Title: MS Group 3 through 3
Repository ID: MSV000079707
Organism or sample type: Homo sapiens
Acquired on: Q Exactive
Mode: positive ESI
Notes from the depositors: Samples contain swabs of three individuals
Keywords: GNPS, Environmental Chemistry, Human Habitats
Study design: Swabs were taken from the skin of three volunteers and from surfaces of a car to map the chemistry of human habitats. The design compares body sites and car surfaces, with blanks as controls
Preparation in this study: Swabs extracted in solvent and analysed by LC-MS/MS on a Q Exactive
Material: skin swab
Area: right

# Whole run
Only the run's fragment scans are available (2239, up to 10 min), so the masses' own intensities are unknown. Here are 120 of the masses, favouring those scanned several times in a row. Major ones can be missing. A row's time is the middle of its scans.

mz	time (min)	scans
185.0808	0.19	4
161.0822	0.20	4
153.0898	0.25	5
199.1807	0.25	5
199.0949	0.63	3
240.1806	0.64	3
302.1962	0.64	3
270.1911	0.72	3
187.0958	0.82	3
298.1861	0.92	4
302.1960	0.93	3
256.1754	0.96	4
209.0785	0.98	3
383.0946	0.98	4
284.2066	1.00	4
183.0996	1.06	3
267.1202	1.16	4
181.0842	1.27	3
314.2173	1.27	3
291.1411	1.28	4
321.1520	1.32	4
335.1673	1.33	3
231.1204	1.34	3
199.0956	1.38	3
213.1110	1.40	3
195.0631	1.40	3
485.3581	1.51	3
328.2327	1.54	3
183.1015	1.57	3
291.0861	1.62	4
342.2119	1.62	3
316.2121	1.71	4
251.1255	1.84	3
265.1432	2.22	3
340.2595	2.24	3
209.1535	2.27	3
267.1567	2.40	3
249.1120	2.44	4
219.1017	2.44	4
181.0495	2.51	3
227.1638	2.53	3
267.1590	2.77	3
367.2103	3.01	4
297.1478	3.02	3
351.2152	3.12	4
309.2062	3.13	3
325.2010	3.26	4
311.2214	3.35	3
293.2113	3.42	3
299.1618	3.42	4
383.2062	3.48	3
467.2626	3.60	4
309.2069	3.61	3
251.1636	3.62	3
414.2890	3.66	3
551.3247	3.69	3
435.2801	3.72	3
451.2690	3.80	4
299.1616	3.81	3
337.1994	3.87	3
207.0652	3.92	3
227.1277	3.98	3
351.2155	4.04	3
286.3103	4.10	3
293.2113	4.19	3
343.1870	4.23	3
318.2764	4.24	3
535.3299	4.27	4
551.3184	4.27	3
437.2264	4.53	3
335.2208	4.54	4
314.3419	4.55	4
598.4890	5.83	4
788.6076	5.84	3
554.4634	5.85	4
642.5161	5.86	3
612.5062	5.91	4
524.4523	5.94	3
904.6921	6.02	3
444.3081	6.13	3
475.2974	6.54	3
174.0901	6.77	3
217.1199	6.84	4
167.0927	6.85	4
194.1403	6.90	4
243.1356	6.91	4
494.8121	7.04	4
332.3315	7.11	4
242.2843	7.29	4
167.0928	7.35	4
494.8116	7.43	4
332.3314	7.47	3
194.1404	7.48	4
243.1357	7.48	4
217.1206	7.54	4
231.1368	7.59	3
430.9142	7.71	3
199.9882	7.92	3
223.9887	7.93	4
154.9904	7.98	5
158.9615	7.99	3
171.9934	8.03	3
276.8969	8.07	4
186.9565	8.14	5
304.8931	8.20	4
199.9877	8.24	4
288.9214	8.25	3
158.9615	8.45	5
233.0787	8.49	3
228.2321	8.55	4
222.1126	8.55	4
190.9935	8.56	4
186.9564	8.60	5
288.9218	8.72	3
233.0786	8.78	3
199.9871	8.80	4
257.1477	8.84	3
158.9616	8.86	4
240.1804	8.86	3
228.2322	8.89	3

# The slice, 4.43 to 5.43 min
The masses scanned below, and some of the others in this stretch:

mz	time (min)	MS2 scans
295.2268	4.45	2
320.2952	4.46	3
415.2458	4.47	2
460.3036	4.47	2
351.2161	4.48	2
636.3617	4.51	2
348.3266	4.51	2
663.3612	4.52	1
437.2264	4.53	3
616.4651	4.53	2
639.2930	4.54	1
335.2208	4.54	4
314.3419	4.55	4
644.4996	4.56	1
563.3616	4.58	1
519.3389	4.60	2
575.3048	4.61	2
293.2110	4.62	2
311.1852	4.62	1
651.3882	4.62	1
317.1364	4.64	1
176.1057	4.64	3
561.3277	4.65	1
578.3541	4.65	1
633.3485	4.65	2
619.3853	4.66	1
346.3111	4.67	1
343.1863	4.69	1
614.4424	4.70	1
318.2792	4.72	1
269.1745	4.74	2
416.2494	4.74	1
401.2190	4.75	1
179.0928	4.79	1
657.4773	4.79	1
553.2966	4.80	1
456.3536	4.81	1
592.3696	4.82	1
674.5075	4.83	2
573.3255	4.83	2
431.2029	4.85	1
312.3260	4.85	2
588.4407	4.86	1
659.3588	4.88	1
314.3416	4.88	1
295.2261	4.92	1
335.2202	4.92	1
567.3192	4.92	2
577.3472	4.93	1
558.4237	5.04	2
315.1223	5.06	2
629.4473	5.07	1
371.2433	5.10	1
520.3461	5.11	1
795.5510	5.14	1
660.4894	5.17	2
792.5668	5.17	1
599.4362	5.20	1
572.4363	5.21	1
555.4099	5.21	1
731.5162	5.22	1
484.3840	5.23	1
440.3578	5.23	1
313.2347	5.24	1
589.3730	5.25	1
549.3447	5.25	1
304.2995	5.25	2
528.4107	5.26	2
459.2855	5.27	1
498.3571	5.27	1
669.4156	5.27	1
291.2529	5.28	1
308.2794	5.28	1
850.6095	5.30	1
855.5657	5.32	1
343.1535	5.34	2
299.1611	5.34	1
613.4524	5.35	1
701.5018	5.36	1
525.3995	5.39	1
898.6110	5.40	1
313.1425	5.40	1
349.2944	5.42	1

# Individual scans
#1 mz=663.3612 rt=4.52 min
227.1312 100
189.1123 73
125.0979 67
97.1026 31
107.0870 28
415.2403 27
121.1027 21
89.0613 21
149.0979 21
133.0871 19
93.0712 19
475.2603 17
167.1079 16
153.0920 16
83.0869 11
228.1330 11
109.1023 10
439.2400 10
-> Ion formula probably C32H55O14+. A better scan would help confirm this.

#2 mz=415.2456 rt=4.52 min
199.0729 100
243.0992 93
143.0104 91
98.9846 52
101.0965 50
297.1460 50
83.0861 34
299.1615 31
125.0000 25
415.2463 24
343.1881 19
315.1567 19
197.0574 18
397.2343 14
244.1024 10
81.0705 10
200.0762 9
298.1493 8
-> C18H39O8P, [M+H]+, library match (level 2). SMILES CCCCOCCOP(=O)(OCCOCCCC)OCCOCCC(C)O

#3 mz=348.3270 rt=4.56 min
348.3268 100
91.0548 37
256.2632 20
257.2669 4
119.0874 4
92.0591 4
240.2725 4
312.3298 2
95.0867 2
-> Ranked ion formulas (unconfirmed): C23H42NO+, score 0.62. Top candidate: [M+H]+ of C23H41NO. If C23H42NO+: assigned ions: 256.2632 C16H34NO+, 91.0548 C7H7+. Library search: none.

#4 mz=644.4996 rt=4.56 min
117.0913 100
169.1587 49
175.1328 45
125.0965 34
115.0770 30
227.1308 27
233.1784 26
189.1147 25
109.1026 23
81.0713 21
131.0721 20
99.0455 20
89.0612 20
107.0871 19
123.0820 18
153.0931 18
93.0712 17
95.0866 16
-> Small ions: 125.0965 C8H13O+, 117.0913 C6H13O2+. No confident formula. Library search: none.

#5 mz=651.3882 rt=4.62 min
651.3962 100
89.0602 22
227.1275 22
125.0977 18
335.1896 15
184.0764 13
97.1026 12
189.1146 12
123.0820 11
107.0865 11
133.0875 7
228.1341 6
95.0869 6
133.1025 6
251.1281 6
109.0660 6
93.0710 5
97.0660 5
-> Small ions: 89.0602 C4H9O2+. Often a marker: 89.0602 (polyethylene glycol unit); isomers are possible. No confident formula. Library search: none.

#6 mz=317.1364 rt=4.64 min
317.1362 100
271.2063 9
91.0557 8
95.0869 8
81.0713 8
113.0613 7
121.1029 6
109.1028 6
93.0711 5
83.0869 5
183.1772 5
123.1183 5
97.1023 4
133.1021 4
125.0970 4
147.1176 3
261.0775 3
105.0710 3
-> Small ions: 147.1176 C11H15+, 125.0970 C8H13O+. No confident formula. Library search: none.

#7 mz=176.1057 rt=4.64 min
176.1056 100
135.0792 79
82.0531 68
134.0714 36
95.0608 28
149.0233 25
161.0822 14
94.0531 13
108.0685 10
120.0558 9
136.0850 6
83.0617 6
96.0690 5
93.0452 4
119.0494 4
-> Small ions: 134.0714 C7H8N3+, 120.0558 C6H6N3+. No confident formula. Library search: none.

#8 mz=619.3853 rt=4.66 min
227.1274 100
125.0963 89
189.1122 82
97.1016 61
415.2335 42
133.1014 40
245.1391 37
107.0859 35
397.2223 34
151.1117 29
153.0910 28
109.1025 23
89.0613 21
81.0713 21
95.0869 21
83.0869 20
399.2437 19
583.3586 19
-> Small ions: 125.0963 C8H13O+, 107.0859 C8H11+, 97.1016 C7H13+. No confident formula. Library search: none.

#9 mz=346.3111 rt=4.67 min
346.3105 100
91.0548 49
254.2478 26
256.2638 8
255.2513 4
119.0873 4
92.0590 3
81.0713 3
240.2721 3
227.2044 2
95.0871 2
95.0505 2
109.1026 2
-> Small ions: 91.0548 C7H7+. Often a marker: 91.0548 (benzyl or tropylium); isomers are possible. Ranked ion formulas (unconfirmed): C23H40NO+, score 0.64. Top candidate: [M+H]+ of C23H39NO. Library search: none.

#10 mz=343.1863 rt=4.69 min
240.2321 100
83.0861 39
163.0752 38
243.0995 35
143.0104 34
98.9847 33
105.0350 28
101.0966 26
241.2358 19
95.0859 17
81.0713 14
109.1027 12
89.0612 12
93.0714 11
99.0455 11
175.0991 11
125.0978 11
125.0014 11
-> Small ions: 101.0966 C6H13O+, 95.0859 C7H11+, 83.0861 C6H11+. No confident formula. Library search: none.

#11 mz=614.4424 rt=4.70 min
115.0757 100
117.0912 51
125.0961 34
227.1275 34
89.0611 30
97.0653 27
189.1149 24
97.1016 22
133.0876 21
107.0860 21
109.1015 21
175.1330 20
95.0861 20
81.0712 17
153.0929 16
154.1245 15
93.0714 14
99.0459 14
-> Small ions: 117.0912 C6H13O2+, 115.0757 C6H11O2+, 107.0860 C8H11+, 97.1016 C7H13+, 97.0653 C6H9O+. No confident formula. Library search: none.

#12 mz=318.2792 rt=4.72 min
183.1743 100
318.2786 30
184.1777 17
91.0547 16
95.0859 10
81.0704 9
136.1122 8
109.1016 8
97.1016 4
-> Ion C21H36NO+, likely [M]+ of C21H36NO; structure open.
Candidates for C21H36NO [M]+, with the chance of each: 13% CCCCCCCCC(=O)CCC[N+](C)(C)Cc1ccccc1 (in silico) | 87% something else

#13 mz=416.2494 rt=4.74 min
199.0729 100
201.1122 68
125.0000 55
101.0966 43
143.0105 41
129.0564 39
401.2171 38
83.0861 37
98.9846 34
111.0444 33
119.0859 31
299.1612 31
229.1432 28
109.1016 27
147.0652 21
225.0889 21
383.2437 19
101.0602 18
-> Small ions: 119.0859 C9H11+, 111.0444 C6H7O2+, 109.1016 C8H13+, 101.0966 C6H13O+, 83.0861 C6H11+. No confident formula. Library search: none.

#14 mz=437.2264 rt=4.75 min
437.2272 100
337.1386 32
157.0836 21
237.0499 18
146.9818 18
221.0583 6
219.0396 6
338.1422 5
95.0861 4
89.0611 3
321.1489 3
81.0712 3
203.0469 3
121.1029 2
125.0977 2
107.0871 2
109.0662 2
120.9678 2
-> This mass peaks at the same time as that of scan 2, and the two masses fit one molecule, C18H39O8P, as [M+H]+ there and [M+Na]+ here. That would make the ion C18H39NaO8P+.
Candidates for C18H39O8P [M+Na]+, with the chance of each: 10% bis(2-butoxyethyl) 2-(3-hydroxybutoxy)ethyl phosphate, CCCCOCCOP(=O)(OCCOCCCC)OCCOCCC(C)O | 9% bis(2-butoxyethyl) 2-(4-hydroxybutoxy)ethyl phosphate, CCCCOCCOP(=O)(OCCOCCCC)OCCOCCCCO | 81% something else

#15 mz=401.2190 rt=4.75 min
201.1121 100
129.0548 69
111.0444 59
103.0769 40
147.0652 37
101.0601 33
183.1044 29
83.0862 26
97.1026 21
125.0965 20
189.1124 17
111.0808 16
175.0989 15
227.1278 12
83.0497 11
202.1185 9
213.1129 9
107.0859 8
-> Ion formula C20H33O8+; adduct and structure open.

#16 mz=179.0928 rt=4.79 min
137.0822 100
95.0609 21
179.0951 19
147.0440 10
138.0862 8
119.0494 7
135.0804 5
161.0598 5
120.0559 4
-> Precursor loses C2H2O to 137.0822. Ion formula probably C8H11N4O+. This spectrum alone may not be enough to confirm it.

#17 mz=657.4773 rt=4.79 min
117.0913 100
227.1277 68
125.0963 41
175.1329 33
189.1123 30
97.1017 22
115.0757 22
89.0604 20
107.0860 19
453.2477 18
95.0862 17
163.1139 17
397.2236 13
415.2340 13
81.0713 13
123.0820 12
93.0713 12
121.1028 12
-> Ion formula C33H69O12+; adduct and structure open. Another ion of the same compound would help confirm this.

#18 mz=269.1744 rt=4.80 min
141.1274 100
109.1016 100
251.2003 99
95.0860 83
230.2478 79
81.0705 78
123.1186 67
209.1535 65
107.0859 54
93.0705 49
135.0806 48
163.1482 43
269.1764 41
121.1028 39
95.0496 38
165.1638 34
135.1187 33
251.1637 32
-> Precursor loses H2O to 251.1637, C2H4O2 to 209.1535. Fragments: 209.1535 C13H21O2+, 141.1274 C9H17O+, 109.1016 C8H13+, 107.0859 C8H11+, 95.0860 C7H11+, 81.0705 C6H9+. Ion formula C15H25O4+; adduct and structure open.

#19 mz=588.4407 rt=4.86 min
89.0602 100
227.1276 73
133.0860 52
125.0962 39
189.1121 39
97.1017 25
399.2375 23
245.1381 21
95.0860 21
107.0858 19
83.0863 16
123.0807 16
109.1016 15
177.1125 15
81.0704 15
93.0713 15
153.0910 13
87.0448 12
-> Small ions: 125.0962 C8H13O+, 107.0858 C8H11+, 97.1017 C7H13+, 95.0860 C7H11+, 89.0602 C4H9O2+. Often a marker: 89.0602 (polyethylene glycol unit); isomers are possible. No confident formula. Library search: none.

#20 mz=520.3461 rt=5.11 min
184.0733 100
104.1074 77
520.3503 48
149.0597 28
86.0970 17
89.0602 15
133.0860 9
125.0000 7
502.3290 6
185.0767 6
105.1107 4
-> Small ions: 104.1074 C5H14NO+, 89.0602 C4H9O2+, 86.0970 C5H12N+. Often a marker: 104.1074 (choline), 89.0602 (polyethylene glycol unit); isomers are possible. No confident formula. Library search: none.

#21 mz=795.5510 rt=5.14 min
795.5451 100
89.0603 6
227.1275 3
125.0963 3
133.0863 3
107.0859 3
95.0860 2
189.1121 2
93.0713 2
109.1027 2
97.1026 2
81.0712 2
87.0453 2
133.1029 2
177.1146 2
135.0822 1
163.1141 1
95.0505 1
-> Small ions: 125.0963 C8H13O+, 107.0859 C8H11+, 95.0860 C7H11+, 89.0603 C4H9O2+. Often a marker: 89.0603 (polyethylene glycol unit); isomers are possible. No confident formula. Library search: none.

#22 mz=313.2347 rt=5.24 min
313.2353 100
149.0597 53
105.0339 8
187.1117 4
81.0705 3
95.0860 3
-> Ion formula C16H34NaO4+; adduct and structure open. Another ion of the same compound would help confirm this.

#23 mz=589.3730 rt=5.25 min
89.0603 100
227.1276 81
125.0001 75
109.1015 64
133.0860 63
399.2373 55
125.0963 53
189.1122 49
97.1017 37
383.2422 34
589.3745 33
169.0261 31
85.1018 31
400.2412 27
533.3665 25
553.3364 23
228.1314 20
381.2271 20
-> Small ions: 125.0963 C8H13O+, 109.1015 C8H13+, 97.1017 C7H13+, 89.0603 C4H9O2+, 85.1018 C6H13+. Often a marker: 89.0603 (polyethylene glycol unit); isomers are possible. No confident formula. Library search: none.

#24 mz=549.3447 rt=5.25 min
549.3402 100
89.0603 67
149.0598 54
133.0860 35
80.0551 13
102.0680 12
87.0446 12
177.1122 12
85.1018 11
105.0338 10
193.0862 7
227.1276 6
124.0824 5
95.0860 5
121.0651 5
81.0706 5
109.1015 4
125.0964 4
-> Small ions: 121.0651 C8H9O+, 95.0860 C7H11+, 89.0603 C4H9O2+, 87.0446 C4H7O2+, 85.1018 C6H13+. Often a marker: 89.0603 (polyethylene glycol unit); isomers are possible. Ranked ion formulas (unconfirmed): C31H49O8+, score 0.19. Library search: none.

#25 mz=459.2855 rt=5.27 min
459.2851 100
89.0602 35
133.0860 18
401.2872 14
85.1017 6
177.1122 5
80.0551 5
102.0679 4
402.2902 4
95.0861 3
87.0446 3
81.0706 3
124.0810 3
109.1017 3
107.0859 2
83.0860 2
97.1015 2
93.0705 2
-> Small ions: 95.0861 C7H11+, 89.0602 C4H9O2+, 87.0446 C4H7O2+, 85.1017 C6H13+, 81.0706 C6H9+. Often a marker: 89.0602 (polyethylene glycol unit); isomers are possible. No confident formula. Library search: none.

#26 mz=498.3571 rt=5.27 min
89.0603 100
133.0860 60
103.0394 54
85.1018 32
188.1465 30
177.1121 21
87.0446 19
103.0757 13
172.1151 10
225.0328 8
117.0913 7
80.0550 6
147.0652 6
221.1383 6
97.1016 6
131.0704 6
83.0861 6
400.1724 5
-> Small ions: 103.0757 C5H11O2+, 103.0394 C4H7O3+, 89.0603 C4H9O2+, 87.0446 C4H7O2+, 85.1018 C6H13+. Often a marker: 89.0603 (polyethylene glycol unit); isomers are possible. No confident formula. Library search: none.

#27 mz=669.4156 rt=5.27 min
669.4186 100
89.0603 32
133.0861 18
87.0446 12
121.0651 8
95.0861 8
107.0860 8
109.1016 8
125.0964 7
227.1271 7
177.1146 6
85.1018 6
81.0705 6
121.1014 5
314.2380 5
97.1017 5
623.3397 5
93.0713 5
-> Ion formula probably C34H62NaO11+. Another ion of the same compound would help confirm this.

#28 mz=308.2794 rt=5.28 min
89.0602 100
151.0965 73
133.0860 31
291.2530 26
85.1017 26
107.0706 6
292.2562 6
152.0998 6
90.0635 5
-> Precursor loses NH3 to 291.2530. Fragments: 291.2530 C16H35O4+, 151.0965 C6H15O4+, 85.1017 C6H13+. Tentatively 2-[2-(2-decoxyethoxy)ethoxy]ethanol, CCCCCCCCCCOCCOCCOCCO or a related isomer (C16H34O4, [M+NH4]+).

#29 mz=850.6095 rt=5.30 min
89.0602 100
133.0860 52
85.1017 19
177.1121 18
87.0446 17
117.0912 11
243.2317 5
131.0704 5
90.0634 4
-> Assigned ions: 243.2317 C15H31O2+, 177.1121 C8H17O4+, 117.0912 C6H13O2+, 89.0602 C4H9O2+, 87.0446 C4H7O2+, 85.1017 C6H13+. Tentatively CCCCCCCCCCCOCCOCCOCCOCCOCCOCCOCCOCCOCCOCCOCCOCCOCCOCCOCCO or a related isomer (C41H84O16, [M+NH4]+).
Candidates for C41H84O16 [M+NH4]+, with the chance of each: 40% CCCCCCCCCCCOCCOCCOCCOCCOCCOCCOCCOCCOCCOCCOCCOCCOCCOCCOCCO | 60% something else

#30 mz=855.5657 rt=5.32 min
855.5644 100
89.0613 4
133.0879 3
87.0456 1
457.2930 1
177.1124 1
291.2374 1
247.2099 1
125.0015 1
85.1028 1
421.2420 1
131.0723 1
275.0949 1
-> Elutes with scan 29, and together they fit one molecule, C41H84O16, as [M+NH4]+ there and [M+Na]+ here. That would make the ion C41H84NaO16+.

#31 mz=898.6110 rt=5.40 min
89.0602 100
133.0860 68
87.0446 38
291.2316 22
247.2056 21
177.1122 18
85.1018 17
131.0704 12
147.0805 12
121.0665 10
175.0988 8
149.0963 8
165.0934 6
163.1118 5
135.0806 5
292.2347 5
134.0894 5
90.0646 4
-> Tentatively CCCCCCCCCc1ccc(OCCOCCOCCOCCOCCOCCOCCOCCOCCOCCOCCOCCOCCOCCOCCO)cc1 or a related isomer (C45H84O16, [M+NH4]+).
Candidates for C45H84O16 [M+NH4]+, with the chance of each: 39% CCCCCCCCCc1ccc(OCCOCCOCCOCCOCCOCCOCCOCCOCCOCCOCCOCCOCCOCCOCCO)cc1 | 4% CCC(C)CCC(CC)c1ccc(OCCOCCOCCOCCOCCOCCOCCOCCOCCOCCOCCOCCOCCOCCOCCO)cc1 | 57% something else

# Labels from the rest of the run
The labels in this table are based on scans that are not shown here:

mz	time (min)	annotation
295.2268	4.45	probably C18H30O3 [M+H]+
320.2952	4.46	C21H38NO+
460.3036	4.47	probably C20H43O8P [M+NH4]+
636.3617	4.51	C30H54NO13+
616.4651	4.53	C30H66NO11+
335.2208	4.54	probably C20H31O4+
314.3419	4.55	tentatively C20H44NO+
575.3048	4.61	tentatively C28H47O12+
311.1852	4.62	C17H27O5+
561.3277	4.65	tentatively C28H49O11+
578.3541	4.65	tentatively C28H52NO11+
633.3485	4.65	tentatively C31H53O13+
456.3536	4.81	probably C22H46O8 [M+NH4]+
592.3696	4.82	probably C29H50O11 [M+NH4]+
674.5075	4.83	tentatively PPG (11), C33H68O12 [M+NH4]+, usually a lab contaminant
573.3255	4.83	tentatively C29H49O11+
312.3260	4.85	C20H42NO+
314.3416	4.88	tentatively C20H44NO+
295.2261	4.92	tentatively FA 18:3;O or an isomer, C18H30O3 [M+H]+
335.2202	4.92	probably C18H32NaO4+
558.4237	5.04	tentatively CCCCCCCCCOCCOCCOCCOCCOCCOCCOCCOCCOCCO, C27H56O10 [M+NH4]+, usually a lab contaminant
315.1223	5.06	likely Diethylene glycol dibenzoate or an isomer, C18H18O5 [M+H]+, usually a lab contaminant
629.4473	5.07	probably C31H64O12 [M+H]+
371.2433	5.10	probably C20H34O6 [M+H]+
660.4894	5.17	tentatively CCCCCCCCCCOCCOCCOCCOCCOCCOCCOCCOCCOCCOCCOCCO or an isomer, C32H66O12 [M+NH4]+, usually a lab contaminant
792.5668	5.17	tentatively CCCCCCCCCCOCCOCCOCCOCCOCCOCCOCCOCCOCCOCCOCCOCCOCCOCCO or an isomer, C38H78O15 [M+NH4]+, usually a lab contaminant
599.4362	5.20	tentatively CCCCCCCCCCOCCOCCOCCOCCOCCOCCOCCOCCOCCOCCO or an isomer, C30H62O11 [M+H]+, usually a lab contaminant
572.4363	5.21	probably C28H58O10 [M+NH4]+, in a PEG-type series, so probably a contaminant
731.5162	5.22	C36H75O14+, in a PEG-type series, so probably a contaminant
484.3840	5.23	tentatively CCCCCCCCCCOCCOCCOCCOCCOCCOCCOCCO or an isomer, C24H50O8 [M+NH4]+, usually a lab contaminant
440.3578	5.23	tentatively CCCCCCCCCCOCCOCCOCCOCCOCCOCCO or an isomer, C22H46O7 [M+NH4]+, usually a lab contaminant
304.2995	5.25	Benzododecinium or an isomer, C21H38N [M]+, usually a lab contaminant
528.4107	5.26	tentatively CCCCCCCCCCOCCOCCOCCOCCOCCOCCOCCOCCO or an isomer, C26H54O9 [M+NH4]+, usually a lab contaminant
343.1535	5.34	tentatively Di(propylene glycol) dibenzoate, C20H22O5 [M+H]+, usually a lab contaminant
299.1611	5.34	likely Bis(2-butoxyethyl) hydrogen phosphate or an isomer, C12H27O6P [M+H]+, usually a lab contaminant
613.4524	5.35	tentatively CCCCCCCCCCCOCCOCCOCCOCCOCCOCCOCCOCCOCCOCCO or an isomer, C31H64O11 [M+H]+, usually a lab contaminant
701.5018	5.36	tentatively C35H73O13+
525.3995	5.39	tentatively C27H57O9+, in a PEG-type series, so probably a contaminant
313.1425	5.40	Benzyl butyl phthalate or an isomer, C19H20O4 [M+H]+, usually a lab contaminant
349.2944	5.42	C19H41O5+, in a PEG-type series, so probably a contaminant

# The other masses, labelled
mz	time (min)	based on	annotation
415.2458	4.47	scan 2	putatively CCCCOCCOP(=O)(OCCOCCCC)OCCOCCC(C)O, C18H39O8P [M+H]+, usually a lab contaminant
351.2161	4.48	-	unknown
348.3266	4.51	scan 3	unknown
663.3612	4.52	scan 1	tentatively C32H55O14+
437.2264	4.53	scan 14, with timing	probably [M+Na]+ of the molecule that gives 415.2458 (putatively CCCCOCCOP(=O)(OCCOCCCC)OCCOCCC(C)O), usually a lab contaminant
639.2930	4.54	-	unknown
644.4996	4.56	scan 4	unknown
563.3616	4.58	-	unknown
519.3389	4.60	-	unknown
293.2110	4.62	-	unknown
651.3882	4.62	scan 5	unknown
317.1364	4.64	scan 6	unknown
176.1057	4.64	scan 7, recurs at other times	unknown (perhaps background, or a peak's tail)
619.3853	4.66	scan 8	unknown
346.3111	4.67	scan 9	unknown
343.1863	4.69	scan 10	unknown
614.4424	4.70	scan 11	unknown
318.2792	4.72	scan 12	probably C21H36NO [M]+
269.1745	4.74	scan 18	probably C15H25O4+
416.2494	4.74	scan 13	unknown
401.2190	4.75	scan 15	C20H33O8+
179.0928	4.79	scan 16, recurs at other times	tentatively C8H11N4O+ (perhaps background, or a peak's tail)
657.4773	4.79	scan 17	probably C33H69O12+
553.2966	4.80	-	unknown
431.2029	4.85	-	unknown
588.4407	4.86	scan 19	unknown
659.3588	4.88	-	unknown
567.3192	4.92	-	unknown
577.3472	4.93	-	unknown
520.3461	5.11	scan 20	unknown
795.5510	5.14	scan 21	unknown
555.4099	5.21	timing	probably [M+H]+ of the molecule that gives 572.4363 (C28H58O10), in a PEG-type series, so probably a contaminant
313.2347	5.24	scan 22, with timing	probably [M+Na]+ of the molecule that gives 308.2794 (tentatively 2-[2-(2-decoxyethoxy)ethoxy]ethanol or an isomer), usually a lab contaminant
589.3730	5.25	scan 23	unknown
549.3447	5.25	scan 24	unknown
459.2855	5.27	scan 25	unknown
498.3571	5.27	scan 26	unknown
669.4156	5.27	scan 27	tentatively C34H62NaO11+
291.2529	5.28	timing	probably [M+H]+ of the molecule that gives 308.2794 (tentatively 2-[2-(2-decoxyethoxy)ethoxy]ethanol or an isomer), usually a lab contaminant
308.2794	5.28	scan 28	tentatively 2-[2-(2-decoxyethoxy)ethoxy]ethanol or an isomer, C16H34O4 [M+NH4]+, usually a lab contaminant
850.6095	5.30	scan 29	tentatively CCCCCCCCCCCOCCOCCOCCOCCOCCOCCOCCOCCOCCOCCOCCOCCOCCOCCOCCO or an isomer, C41H84O16 [M+NH4]+, usually a lab contaminant
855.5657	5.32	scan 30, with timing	probably [M+Na]+ of the molecule that gives 850.6095 (C41H84O16), usually a lab contaminant
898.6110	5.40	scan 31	tentatively CCCCCCCCCc1ccc(OCCOCCOCCOCCOCCOCCOCCOCCOCCOCCOCCOCCOCCOCCOCCO)cc1 or an isomer, C45H84O16 [M+NH4]+, usually a lab contaminant

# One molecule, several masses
- At 4.47 min, 2 masses probably come from one molecule, putatively CCCCOCCOP(=O)(OCCOCCCC)OCCOCCC(C)O (C18H39O8P), usually a lab contaminant: 415.2458 [M+H]+ and 437.2264 [M+Na]+.
- At 5.21 min, 2 masses probably come from one molecule, C28H58O10, in a PEG-type series, so probably a contaminant: 572.4363 [M+NH4]+ and 555.4099 [M+H]+.
- At 5.28 min, 3 masses probably come from one molecule, tentatively 2-[2-(2-decoxyethoxy)ethoxy]ethanol or an isomer (C16H34O4), usually a lab contaminant: 308.2794 [M+NH4]+, 291.2529 [M+H]+ and 313.2347 [M+Na]+.
- At 5.30 min, 2 masses probably come from one molecule, tentatively CCCCCCCCCCCOCCOCCOCCOCCOCCOCCOCCOCCOCCOCCOCCOCCOCCOCCOCCO or an isomer (C41H84O16), usually a lab contaminant: 850.6095 [M+NH4]+ and 855.5657 [M+Na]+.